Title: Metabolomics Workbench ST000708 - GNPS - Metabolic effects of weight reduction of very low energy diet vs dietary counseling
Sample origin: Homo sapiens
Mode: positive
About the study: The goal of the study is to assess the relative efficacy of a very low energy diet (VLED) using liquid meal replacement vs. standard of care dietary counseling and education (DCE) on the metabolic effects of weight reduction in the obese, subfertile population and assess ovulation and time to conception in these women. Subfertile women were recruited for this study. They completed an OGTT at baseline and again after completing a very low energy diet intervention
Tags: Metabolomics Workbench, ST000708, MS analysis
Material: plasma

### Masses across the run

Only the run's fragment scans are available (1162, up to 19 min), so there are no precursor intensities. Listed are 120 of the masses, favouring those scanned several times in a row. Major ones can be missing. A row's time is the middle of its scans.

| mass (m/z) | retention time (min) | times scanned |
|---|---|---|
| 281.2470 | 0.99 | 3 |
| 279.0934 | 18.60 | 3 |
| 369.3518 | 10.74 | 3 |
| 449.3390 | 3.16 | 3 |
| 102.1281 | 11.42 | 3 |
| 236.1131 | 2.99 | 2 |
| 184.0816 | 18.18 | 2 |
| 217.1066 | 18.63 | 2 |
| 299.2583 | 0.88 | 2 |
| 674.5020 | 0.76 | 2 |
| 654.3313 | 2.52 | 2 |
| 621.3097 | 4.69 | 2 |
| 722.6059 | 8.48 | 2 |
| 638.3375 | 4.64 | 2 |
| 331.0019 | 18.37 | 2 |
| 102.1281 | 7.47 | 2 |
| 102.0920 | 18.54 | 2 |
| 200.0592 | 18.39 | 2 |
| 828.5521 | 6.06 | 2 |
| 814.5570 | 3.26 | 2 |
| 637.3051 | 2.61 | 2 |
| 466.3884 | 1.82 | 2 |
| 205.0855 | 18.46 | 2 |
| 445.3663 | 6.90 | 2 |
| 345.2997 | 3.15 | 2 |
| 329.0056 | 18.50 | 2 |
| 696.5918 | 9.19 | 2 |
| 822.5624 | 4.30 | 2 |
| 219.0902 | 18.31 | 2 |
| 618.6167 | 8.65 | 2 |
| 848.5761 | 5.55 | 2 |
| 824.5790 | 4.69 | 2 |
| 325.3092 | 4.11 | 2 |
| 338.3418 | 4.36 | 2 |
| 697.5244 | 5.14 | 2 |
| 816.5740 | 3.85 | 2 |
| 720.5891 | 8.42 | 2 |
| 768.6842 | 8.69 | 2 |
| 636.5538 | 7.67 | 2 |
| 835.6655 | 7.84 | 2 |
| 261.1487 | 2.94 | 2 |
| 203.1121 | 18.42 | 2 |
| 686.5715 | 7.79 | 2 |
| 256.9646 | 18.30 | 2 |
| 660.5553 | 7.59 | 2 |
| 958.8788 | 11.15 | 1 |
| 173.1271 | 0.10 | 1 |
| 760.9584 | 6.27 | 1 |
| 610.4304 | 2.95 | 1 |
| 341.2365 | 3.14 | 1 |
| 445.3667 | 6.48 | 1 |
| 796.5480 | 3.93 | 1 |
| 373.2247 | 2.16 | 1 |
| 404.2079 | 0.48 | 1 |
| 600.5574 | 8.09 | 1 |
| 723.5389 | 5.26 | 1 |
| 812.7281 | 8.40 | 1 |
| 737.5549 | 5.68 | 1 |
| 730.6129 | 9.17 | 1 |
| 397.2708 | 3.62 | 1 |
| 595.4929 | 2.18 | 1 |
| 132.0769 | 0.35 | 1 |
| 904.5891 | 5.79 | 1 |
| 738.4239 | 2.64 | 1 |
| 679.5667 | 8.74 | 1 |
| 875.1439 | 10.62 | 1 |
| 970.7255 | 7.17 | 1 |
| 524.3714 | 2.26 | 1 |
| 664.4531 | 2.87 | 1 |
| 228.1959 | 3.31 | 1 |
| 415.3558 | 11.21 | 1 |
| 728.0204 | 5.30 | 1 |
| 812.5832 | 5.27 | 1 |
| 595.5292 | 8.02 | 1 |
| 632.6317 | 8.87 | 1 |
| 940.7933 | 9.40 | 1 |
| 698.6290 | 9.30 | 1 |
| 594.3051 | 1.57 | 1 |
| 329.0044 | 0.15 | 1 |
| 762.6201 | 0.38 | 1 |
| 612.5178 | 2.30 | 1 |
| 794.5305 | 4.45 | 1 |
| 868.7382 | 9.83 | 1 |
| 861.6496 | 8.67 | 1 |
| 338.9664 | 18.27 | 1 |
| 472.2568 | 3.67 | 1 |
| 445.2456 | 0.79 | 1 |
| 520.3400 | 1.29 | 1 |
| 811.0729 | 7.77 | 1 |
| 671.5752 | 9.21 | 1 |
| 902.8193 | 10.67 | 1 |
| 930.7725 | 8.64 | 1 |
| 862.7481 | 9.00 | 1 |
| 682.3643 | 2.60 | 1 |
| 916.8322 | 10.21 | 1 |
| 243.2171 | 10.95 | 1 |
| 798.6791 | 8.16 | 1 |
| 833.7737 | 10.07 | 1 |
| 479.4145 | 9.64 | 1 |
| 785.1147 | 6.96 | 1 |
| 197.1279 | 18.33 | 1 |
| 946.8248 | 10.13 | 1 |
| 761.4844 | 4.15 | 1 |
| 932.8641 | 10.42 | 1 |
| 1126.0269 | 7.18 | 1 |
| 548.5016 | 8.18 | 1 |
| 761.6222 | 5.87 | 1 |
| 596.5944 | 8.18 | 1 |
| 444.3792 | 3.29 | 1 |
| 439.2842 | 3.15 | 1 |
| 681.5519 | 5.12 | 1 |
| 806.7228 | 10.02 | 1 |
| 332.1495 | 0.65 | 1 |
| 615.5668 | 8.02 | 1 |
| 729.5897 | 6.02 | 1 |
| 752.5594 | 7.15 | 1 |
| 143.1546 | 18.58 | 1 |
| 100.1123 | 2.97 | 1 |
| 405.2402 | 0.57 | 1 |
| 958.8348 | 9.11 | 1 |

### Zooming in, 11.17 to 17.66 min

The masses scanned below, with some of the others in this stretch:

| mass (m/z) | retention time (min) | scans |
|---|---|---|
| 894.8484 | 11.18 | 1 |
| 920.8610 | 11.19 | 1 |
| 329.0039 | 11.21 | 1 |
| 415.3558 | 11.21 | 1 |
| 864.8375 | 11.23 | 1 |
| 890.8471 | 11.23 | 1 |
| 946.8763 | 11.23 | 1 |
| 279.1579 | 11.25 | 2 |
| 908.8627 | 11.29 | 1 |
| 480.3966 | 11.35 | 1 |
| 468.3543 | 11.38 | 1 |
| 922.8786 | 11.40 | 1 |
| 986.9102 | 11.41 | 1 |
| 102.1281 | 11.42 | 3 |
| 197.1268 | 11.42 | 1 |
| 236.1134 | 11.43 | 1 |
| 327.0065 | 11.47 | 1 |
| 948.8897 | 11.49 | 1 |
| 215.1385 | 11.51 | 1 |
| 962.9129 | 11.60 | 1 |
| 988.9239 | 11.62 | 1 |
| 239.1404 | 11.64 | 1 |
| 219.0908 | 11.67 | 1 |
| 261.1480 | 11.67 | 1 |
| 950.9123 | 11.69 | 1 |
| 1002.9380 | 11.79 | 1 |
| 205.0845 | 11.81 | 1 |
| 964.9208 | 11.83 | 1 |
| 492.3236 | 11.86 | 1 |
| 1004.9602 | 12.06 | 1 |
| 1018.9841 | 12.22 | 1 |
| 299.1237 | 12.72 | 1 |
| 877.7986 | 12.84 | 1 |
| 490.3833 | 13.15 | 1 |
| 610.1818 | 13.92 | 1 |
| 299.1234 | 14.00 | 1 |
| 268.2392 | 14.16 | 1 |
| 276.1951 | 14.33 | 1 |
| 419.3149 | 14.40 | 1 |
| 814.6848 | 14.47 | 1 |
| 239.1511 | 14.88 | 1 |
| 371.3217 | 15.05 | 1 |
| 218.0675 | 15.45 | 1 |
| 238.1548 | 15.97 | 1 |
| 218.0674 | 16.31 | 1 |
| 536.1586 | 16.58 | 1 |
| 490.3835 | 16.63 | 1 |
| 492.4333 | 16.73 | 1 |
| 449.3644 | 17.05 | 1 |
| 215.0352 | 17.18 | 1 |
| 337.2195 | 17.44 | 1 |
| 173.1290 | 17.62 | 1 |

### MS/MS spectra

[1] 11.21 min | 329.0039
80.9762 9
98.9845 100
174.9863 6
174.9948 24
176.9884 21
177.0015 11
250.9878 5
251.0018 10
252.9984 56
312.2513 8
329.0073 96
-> No formula scored well. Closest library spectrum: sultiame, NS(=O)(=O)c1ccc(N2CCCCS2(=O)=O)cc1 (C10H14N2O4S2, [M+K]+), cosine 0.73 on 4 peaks; too weak to name it.

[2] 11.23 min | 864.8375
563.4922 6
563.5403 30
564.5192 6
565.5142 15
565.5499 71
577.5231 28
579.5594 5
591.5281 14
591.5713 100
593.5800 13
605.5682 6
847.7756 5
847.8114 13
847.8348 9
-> Tentative composition C55H110NO5+. This ion alone may not settle the call.
Peak formulas, by exact mass: 847.8114 = C55H107O5+ (NH3 lost) | 591.5713 = C39H75O3+ | 563.5403 = C37H71O3+

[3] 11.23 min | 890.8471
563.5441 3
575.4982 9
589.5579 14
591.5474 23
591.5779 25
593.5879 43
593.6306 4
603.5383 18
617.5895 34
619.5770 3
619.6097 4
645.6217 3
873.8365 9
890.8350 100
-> Tentative composition C57H110NO5+.

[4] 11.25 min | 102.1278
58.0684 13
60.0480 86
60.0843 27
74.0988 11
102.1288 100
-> Tentative composition C6H16N+. Some main peaks are unassigned, so the spectrum may be mixed.

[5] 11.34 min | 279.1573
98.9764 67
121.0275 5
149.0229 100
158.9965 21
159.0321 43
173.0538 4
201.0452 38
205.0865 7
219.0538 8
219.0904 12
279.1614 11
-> Likely calcium adduct ion: CaC10H27N2O4+.

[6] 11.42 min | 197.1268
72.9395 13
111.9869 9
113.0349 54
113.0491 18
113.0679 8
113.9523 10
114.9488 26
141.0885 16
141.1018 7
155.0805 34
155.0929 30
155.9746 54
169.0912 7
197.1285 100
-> Tentative composition C10H17N2O2+. The call may need more than this one scan.

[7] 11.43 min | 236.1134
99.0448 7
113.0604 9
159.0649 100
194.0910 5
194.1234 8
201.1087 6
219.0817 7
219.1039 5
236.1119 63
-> Likely triacetin, CC(=O)OCC(COC(C)=O)OC(C)=O or a close isomer (C9H14O6, [M+NH4]+).
Candidates for C9H14O6 [M+NH4]+, with the chance of each: triacetin, CC(=O)OCC(COC(C)=O)OC(C)=O (0.39) | none of these (0.61)
Peak formulas, by exact mass: 236.1119 = C9H18NO6+ (precursor) | 159.0649 = C7H11O4+ (C2H7NO2 lost) | 113.0604 = C6H9O2+ | 99.0448 = C5H7O2+

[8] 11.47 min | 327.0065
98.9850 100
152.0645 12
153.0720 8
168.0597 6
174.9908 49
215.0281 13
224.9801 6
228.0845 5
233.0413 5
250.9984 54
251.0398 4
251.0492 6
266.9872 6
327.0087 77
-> The ion is C9H19Cl3O4P+. A better scan would help confirm this.

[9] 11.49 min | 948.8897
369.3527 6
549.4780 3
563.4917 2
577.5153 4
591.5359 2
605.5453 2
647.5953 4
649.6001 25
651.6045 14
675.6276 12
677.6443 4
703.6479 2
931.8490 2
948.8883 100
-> The ion is C60H118NO6+. A better scan would help confirm this.
Peak formulas, by exact mass: 948.8883 = C60H118NO6+ (precursor) | 677.6443 = C44H85O4+ | 675.6276 = C44H83O4+ | 647.5953 = C42H79O4+ | 591.5359 = C38H71O4+ | 577.5153 = C37H69O4+ | 549.4780 = C34H63NO4+• | 369.3527 = C27H45+

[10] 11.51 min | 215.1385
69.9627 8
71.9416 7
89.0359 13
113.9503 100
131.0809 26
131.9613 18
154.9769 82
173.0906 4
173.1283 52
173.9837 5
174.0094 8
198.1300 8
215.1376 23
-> Tentative composition C10H19N2O3+. The call may need more than this one scan. Some main peaks are unassigned, so the spectrum may be mixed.

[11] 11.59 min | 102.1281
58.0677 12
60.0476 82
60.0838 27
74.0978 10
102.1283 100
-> Tentative composition C6H16N+.

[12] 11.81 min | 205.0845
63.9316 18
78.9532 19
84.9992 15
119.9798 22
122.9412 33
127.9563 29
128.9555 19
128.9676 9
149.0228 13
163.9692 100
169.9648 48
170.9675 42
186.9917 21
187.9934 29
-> Losses from the precursor: C4H8 to 149.0228. No formula scored well. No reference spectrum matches.

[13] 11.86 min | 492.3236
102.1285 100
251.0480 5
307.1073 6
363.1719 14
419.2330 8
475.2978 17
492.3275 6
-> Losses from the precursor: NH3 to 475.2978. Ranked ion formulas (unconfirmed): C28H47NO4P+, score 0.79; C30H42N3O3+, score 0.15. Assuming C28H47NO4P+: assigned ions: 475.2978 C28H44O4P+, 419.2330 C24H36O4P+, 363.1719 C20H28O4P+, 307.1073 C16H20O4P+. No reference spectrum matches.

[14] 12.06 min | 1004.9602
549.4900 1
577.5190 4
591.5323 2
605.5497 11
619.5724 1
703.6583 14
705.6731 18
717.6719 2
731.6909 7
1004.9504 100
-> Lipid: TG 61:1 (C64H122O6, [M+NH4]+).
Peak formulas, by exact mass: 1004.9504 = C64H126NO6+ (precursor) | 731.6909 = C48H91O4+ | 717.6719 = C47H89O4+ | 705.6731 = C46H89O4+ | 703.6583 = C46H87O4+ | 605.5497 = C39H73O4+ | 591.5323 = C38H71O4+ | 577.5190 = C37H69O4+

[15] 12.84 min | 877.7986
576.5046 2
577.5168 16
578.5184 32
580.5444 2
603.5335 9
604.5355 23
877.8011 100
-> No formula scored well. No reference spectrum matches. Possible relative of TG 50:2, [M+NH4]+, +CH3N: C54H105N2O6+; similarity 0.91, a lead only.

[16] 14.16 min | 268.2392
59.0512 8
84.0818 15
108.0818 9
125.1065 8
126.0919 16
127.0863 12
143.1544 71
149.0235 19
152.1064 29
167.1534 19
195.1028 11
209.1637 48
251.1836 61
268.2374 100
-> By mass alone: 143.1544 C8H19N2+, 126.0919 C7H12NO+, 108.0818 C7H10N+, 84.0818 C5H10N+. No formula scored well. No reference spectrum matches.

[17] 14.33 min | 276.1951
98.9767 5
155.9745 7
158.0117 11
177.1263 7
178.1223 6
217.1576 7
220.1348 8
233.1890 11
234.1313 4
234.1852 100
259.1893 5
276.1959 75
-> Tentative composition C17H26NO2+.
Peak formulas, by exact mass: 276.1959 = C17H26NO2+ (precursor) | 234.1852 = C15H24NO+ (C2H2O lost) | 233.1890 = C16H25O+ (HNCO lost) | 217.1576 = C15H21O+ (C2H5NO lost) | 178.1223 = C11H16NO+ (C6H10O lost) | 177.1263 = C12H17O+ (C5H9NO lost)

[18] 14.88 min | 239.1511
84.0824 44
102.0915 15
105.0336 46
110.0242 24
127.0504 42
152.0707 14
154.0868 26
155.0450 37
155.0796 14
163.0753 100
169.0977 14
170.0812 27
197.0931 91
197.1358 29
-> By mass alone: 154.0868 C8H12NO2+, 110.0242 C5H4NO2+. No formula scored well. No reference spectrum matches.

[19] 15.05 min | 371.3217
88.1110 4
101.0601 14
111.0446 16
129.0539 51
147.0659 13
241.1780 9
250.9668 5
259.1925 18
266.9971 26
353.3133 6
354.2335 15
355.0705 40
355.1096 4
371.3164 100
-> By mass alone: 111.0446 C6H7O2+, 101.0601 C5H9O2+, 88.1110 C5H14N+. No formula scored well. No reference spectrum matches.

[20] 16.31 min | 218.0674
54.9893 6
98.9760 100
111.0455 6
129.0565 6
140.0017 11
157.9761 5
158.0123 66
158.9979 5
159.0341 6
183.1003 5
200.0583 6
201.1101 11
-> Likely calcium adduct ion: CaC5H17NO4Na+.

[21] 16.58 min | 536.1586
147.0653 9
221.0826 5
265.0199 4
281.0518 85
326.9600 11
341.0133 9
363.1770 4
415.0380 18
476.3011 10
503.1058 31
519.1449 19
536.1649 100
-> Reads as siloxane background ion.

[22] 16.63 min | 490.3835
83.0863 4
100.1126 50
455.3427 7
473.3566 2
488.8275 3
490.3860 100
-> By mass alone: 100.1126 C6H14N+, 83.0863 C6H11+. Ranked ion formulas (unconfirmed): C29H52N3OS+, score 0.31. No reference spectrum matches.

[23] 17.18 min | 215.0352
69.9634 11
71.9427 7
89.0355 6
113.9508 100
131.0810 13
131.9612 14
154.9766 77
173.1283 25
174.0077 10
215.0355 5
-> Reads as inorganic or metal-containing ion.

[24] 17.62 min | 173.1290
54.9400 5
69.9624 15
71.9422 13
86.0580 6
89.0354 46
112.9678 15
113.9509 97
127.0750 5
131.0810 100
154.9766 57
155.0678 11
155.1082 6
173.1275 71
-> Tentative composition C8H17N2O2+.

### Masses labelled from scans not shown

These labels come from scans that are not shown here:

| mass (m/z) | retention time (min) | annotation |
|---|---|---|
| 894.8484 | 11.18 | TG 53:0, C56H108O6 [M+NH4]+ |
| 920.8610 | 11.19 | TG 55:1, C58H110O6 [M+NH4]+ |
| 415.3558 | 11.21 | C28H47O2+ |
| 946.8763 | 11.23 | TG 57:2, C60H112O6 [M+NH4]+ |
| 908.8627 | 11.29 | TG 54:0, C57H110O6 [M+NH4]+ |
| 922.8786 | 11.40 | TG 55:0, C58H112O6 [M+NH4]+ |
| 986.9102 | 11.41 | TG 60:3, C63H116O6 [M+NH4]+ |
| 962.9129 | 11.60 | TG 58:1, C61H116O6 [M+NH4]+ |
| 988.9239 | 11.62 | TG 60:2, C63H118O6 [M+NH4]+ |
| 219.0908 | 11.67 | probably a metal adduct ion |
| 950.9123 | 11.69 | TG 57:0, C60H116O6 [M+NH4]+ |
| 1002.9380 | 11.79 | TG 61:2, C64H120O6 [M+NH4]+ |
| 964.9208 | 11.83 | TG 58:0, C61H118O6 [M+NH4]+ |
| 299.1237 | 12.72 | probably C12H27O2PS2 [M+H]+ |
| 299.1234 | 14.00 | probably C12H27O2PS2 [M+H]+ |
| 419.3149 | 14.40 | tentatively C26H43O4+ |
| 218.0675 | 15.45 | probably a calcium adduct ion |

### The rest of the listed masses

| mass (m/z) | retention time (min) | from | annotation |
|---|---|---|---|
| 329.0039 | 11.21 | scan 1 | unlabelled |
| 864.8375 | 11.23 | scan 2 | tentatively C55H110NO5+ |
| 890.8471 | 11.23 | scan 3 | perhaps an isotope peak of C57H110NO5+ |
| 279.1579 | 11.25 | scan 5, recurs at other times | probably a calcium adduct ion (perhaps background, or a peak's tail) |
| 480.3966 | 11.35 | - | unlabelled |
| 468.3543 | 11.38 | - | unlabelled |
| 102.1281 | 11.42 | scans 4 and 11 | tentatively C6H16N+ (the spectrum may be mixed) |
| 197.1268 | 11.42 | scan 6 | tentatively C10H17N2O2+ |
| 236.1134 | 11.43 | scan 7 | likely triacetin or an isomer, C9H14O6 [M+NH4]+ |
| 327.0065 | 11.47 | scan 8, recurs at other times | probably C9H19Cl3O4P+ (perhaps background, or a peak's tail) |
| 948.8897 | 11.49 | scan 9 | probably C60H118NO6+ |
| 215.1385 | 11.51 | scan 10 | tentatively C10H19N2O3+ (the spectrum may be mixed) |
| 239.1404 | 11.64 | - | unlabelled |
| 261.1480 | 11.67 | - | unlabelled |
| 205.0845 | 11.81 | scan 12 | unlabelled |
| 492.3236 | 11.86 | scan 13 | unlabelled |
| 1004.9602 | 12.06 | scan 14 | TG 61:1, C64H122O6 [M+NH4]+ |
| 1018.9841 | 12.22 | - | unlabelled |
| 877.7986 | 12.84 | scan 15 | unlabelled |
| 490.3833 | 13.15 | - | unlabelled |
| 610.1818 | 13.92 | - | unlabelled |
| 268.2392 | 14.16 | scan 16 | unlabelled |
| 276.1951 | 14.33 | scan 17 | tentatively C17H26NO2+ |
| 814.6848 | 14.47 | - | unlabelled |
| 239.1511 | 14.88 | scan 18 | unlabelled |
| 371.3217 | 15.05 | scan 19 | unlabelled |
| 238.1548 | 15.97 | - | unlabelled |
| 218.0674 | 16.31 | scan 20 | probably a calcium adduct ion |
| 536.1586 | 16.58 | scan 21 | probably a siloxane background ion |
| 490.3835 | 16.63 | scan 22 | unlabelled |
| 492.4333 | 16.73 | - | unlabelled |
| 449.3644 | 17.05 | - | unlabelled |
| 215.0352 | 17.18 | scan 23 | probably an inorganic or metal-containing ion |
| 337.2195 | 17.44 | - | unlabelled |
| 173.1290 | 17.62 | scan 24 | tentatively C8H17N2O2+ |